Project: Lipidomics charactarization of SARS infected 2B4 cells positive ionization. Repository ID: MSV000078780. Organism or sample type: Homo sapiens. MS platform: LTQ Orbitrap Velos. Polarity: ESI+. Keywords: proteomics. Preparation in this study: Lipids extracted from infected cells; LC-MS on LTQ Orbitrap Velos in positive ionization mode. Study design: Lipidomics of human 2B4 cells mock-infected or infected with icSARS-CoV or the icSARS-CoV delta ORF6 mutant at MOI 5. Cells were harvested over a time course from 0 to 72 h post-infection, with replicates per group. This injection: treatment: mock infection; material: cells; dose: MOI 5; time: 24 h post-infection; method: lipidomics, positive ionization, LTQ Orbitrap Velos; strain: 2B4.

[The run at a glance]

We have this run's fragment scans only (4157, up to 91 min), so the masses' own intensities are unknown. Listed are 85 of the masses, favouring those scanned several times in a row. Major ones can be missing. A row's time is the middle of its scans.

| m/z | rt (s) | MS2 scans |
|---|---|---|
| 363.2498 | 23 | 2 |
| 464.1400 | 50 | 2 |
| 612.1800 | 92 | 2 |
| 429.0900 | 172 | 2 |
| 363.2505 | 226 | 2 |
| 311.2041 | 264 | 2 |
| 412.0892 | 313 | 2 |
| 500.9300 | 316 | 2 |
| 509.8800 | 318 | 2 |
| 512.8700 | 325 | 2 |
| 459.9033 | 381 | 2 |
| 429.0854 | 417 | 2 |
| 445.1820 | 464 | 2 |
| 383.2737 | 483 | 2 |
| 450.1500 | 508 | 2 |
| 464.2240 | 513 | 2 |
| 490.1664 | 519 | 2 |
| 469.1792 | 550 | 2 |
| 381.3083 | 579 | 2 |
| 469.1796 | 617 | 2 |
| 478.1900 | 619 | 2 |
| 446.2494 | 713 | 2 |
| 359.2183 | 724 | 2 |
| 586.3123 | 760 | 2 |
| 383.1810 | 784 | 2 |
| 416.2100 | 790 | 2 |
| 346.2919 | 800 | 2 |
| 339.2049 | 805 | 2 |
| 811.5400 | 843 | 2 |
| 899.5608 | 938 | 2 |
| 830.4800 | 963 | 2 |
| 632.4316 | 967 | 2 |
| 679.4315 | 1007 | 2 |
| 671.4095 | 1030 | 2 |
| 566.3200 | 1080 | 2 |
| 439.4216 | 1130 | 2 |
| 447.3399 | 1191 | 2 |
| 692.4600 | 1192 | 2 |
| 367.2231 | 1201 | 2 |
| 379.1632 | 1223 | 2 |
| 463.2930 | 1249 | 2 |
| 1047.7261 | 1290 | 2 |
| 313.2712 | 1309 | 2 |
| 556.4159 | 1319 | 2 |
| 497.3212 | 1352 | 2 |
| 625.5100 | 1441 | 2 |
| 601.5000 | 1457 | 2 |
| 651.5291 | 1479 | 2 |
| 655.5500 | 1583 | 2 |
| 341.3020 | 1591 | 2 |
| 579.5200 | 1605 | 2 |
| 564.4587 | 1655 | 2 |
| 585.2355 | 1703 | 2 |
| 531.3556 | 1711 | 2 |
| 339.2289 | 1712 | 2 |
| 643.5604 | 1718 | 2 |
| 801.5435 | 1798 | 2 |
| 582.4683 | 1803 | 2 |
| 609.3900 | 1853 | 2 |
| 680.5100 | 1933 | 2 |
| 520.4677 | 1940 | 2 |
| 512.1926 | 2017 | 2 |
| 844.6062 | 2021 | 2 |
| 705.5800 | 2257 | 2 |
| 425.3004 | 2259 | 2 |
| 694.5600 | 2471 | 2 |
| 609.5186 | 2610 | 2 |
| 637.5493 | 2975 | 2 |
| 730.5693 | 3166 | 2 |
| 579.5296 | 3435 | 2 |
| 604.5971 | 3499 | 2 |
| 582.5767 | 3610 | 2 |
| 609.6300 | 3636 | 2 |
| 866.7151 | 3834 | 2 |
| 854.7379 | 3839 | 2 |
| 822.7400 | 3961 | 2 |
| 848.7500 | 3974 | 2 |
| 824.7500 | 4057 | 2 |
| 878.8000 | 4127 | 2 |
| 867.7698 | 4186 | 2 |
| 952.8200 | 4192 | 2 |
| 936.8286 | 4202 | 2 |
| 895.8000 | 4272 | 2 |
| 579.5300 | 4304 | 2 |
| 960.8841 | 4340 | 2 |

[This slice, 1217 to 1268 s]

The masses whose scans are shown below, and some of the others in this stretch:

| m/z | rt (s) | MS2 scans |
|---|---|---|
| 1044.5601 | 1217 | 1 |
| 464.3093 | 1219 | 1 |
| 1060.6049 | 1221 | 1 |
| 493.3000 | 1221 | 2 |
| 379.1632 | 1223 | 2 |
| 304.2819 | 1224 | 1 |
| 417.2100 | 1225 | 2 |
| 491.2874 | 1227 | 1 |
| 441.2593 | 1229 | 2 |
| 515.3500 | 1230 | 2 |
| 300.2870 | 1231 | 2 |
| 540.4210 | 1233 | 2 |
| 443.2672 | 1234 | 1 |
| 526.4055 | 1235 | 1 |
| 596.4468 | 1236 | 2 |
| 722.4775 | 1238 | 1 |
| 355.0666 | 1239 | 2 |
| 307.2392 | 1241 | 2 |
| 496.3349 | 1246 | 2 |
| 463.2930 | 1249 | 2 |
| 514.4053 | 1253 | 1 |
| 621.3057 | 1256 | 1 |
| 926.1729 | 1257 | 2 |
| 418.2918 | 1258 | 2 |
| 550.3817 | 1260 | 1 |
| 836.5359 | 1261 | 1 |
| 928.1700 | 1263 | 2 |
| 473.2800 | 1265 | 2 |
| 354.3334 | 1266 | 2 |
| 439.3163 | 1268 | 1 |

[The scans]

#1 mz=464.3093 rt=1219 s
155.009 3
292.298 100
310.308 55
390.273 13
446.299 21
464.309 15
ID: C23H46NO6P, seen as [M+H]+: LPE O-18:2.
Peak formulas, by exact mass: m/z 155.009 C3H8O5P+ | m/z 292.298 C20H38N+ | m/z 310.308 C20H40NO+ | m/z 390.273 C20H41NO4P+ | m/z 446.299 C23H45NO5P+ | m/z 464.309 precursor

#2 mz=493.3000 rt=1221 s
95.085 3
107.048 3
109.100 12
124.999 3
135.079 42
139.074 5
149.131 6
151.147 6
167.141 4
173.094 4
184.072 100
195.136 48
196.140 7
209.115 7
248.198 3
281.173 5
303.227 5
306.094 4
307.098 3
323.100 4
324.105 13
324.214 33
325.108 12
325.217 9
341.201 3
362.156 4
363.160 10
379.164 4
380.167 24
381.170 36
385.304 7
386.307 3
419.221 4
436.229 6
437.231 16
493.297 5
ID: By mass alone: 151.147 C11H19+, 149.131 C11H17+, 135.079 C9H11O+, 109.100 C8H13+. Candidate ion formulas, none certain: C23H46N2O7P+, score 0.09.

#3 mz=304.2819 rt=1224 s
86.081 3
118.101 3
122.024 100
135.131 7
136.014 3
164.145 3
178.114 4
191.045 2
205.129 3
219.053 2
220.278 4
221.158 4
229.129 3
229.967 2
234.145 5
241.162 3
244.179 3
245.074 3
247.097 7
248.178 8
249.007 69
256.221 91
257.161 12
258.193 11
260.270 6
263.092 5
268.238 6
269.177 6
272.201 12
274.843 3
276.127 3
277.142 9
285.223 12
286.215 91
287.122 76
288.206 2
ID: Best ion formula, uncertain: C17H38NO3+.

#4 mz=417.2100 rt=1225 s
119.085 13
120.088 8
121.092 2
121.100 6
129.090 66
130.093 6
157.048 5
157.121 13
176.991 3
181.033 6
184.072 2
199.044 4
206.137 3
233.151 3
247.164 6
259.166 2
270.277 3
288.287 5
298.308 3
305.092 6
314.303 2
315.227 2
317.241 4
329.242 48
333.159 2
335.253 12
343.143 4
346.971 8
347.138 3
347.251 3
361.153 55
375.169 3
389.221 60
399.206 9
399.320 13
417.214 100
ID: By mass alone: 157.121 C9H17O2+, 129.090 C7H13O2+, 121.100 C9H13+, 119.085 C9H11+.

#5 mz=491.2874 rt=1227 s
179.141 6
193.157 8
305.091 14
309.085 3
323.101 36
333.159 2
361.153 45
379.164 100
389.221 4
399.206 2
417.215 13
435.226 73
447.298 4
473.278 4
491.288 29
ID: Ion C28H44O5P+, likely [M+H]+ of C28H43O5P; structure open. Estimated probability 0.85.
Peak formulas, by exact mass: m/z 179.141 C12H19O+ | m/z 193.157 C13H21O+ | m/z 305.091 C16H18O4P+ | m/z 323.101 C16H20O5P+ | m/z 361.153 C20H26O4P+ | m/z 379.164 C20H28O5P+ | m/z 417.215 C24H34O4P+ | m/z 435.226 C24H36O5P+ | m/z 447.298 C27H44O3P+ | m/z 473.278 C28H42O4P+ | m/z 491.288 precursor

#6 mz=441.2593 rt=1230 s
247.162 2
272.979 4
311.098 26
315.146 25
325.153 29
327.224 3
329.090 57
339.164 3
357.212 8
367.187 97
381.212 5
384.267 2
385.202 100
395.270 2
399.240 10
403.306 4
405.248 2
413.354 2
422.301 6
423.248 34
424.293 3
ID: Ion formula C27H37O5+; adduct and structure open. This scan alone may not settle the call.

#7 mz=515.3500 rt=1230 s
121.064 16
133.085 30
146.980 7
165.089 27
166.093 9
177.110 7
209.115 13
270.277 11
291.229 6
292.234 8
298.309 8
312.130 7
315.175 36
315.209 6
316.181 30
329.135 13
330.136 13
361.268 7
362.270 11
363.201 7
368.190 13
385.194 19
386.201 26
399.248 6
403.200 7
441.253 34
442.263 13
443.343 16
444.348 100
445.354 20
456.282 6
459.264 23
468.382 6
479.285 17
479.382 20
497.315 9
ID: By mass alone: 133.085 C6H13O3+, 121.064 C8H9O+. Often a marker: 133.085 (polyethylene glycol unit); isomers are possible.

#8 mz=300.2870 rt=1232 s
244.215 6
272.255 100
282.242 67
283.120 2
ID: Ion formula C18H38NO2+; adduct and structure open. Estimated probability 0.96.
Ranked candidates for C18H37NO2 [M+H]+: CCCCCCCCCCCCNC(C(=O)O)C(C)CC, p=0.11 | other, p=0.89
Peak formulas, by exact mass: m/z 272.255 C16H34NO2+

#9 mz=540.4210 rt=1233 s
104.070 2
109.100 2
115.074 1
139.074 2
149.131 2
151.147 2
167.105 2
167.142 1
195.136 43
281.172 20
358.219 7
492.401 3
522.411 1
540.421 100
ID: Best ion formula, uncertain: C31H58NO6+. Estimated probability 0.67.
Peak formulas, by exact mass: m/z 104.070 C4H10NO2+ | m/z 109.100 C8H13+ | m/z 149.131 C11H17+ | m/z 151.147 C11H19+ | m/z 167.105 C10H15O2+ | m/z 195.136 C12H19O2+ | m/z 281.172 C16H25O4+ | m/z 358.219 C18H32NO6+ | m/z 492.401 C30H54NO4+ | m/z 540.421 precursor

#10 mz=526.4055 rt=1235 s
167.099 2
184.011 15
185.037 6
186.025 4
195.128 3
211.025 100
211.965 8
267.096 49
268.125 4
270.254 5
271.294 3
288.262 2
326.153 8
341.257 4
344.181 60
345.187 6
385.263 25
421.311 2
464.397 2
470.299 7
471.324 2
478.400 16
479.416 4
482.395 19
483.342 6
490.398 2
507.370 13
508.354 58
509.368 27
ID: Best ion formula, uncertain: C30H56NO6+. This scan alone may not settle the call.

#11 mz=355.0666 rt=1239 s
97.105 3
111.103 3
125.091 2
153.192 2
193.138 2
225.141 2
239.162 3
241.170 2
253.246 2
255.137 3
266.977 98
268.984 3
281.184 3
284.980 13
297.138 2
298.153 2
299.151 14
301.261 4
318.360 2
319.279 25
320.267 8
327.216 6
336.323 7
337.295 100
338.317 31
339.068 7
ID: Reads as siloxane background ion. This scan alone may not settle the call. Estimated probability 0.93.

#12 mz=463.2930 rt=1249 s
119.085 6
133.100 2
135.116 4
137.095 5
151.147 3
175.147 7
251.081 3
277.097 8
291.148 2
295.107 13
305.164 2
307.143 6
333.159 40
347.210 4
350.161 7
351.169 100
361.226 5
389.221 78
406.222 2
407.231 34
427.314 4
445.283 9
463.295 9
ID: Precursor loses C4H8 to 407.231. Candidate ion formulas, none certain: C27H44O4P+, score 0.50; C29H39N2O3+, score 0.22. The first would be C27H43O4P as [M+H]+. If C27H44O4P+: assigned product ions: 445.283 C27H42O3P+, 407.231 C23H36O4P+, 389.221 C23H34O3P+, 351.169 C19H28O4P+, 333.159 C19H26O3P+, 307.143 C17H24O3P+, 295.107 C15H20O4P+, 277.097 C15H18O3P+, 175.147 C13H19+, 137.095 C9H13O+, 119.085 C9H11+.

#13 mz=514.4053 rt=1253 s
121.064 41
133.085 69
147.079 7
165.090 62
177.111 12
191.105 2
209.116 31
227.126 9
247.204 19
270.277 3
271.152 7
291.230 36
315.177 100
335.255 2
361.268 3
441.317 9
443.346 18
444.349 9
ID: Ion C29H56NO6+, likely [M+NH4]+ of C29H52O6; structure open. Estimated probability 0.97.
Peak formulas, by exact mass: m/z 121.064 C8H9O+ | m/z 147.079 C10H11O+ | m/z 165.090 C10H13O2+ | m/z 209.116 C12H17O3+ | m/z 227.126 C12H19O4+ | m/z 247.204 C17H27O+ | m/z 271.152 C14H23O5+ | m/z 315.177 C16H27O6+ | m/z 441.317 C25H45O6+

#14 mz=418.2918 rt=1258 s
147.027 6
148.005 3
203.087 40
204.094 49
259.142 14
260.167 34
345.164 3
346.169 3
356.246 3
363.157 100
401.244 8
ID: Ion formula C25H40NO4+; adduct and structure open. This scan alone may not settle the call.

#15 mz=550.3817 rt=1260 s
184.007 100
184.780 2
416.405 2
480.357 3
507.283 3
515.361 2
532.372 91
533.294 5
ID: Best ion formula, uncertain: C28H57NO7P+. This scan alone may not settle the call.

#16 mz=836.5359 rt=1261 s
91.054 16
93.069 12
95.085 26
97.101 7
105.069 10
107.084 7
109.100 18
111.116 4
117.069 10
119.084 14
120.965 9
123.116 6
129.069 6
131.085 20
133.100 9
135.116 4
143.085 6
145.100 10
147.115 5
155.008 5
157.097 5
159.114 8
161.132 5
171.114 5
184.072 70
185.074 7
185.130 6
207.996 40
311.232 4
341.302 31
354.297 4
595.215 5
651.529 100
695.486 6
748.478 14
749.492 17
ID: [M+H]+ of PS 40:6, C46H78NO10P (rule-based lipid annotation).
Peak formulas, by exact mass: m/z 91.054 C7H7+ | m/z 93.069 C7H9+ | m/z 95.085 C7H11+ | m/z 97.101 C7H13+ | m/z 105.069 C8H9+ | m/z 107.084 C8H11+ | m/z 109.100 C8H13+ | m/z 111.116 C8H15+ | m/z 117.069 C9H9+ | m/z 119.084 C9H11+ | m/z 123.116 C9H15+ | m/z 129.069 C10H9+ | m/z 131.085 C10H11+ | m/z 133.100 C10H13+ | m/z 135.116 C10H15+ | m/z 143.085 C11H11+ | m/z 145.100 C11H13+ | m/z 147.115 C11H15+ | m/z 161.132 C12H17+ | m/z 341.302 C21H41O3+ | m/z 354.297 C21H40NO3+ | m/z 748.478 C46H69O6P+•

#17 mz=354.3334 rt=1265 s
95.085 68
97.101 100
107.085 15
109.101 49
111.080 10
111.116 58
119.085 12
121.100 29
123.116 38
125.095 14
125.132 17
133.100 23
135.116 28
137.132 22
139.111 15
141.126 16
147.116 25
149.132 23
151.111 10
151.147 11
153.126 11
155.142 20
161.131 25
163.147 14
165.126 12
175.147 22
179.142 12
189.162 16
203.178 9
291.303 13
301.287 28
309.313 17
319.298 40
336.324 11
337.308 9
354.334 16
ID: Ion formula C22H44NO2+; adduct and structure open. Estimated probability 0.99.
Peak formulas, by exact mass: m/z 95.085 C7H11+ | m/z 97.101 C7H13+ | m/z 107.085 C8H11+ | m/z 109.101 C8H13+ | m/z 111.080 C7H11O+ | m/z 111.116 C8H15+ | m/z 119.085 C9H11+ | m/z 121.100 C9H13+ | m/z 123.116 C9H15+ | m/z 125.095 C8H13O+ | m/z 125.132 C9H17+ | m/z 133.100 C10H13+ | m/z 135.116 C10H15+ | m/z 137.132 C10H17+ | m/z 139.111 C9H15O+ | m/z 141.126 C9H17O+ | m/z 147.116 C11H15+ | m/z 149.132 C11H17+ | m/z 151.111 C10H15O+ | m/z 151.147 C11H19+ | m/z 153.126 C10H17O+ | m/z 155.142 C10H19O+ | m/z 161.131 C12H17+ | m/z 163.147 C12H19+ | m/z 165.126 C11H17O+ | m/z 175.147 C13H19+ | m/z 179.142 C12H19O+ | m/z 189.162 C14H21+ | m/z 291.303 C21H39+ | m/z 301.287 C22H37+ | m/z 309.313 C21H41O+ | m/z 319.298 C22H39O+ | m/z 336.324 C22H42NO+ | m/z 337.308 C22H41O2+ | m/z 354.334 precursor

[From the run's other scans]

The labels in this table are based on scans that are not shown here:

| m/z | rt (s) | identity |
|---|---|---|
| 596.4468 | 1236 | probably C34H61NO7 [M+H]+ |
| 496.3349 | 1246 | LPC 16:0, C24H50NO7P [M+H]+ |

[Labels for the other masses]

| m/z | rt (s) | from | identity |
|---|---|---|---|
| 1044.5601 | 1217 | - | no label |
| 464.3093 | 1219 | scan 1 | putatively LPE O-18:2, C23H46NO6P [M+H]+ |
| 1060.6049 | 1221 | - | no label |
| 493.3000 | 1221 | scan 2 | no label |
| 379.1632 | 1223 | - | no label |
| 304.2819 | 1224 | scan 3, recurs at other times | tentatively C17H38NO3+ (perhaps background, or a peak's tail) |
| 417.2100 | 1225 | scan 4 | no label |
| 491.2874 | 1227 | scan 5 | probably C28H43O5P [M+H]+ |
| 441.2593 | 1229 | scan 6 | probably C27H37O5+ |
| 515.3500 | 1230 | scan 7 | no label |
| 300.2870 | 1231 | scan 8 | C18H38NO2+ |
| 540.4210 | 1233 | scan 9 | tentatively C31H58NO6+ |
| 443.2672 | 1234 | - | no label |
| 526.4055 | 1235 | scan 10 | tentatively C30H56NO6+ |
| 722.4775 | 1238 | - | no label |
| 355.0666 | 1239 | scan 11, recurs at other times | probably a siloxane background ion (perhaps background, or a peak's tail) |
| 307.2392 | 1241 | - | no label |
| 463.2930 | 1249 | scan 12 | no label |
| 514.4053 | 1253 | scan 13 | probably C29H52O6 [M+NH4]+, in a PEG-type series, so probably a contaminant |
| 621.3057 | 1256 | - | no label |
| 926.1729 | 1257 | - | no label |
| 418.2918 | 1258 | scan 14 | probably C25H40NO4+ |
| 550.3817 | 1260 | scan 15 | tentatively C28H57NO7P+ |
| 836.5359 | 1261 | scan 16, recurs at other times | PS 40:6, C46H78NO10P [M+H]+ (perhaps background, or a peak's tail) |
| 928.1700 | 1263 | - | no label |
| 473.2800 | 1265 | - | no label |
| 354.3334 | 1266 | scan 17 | C22H44NO2+ |
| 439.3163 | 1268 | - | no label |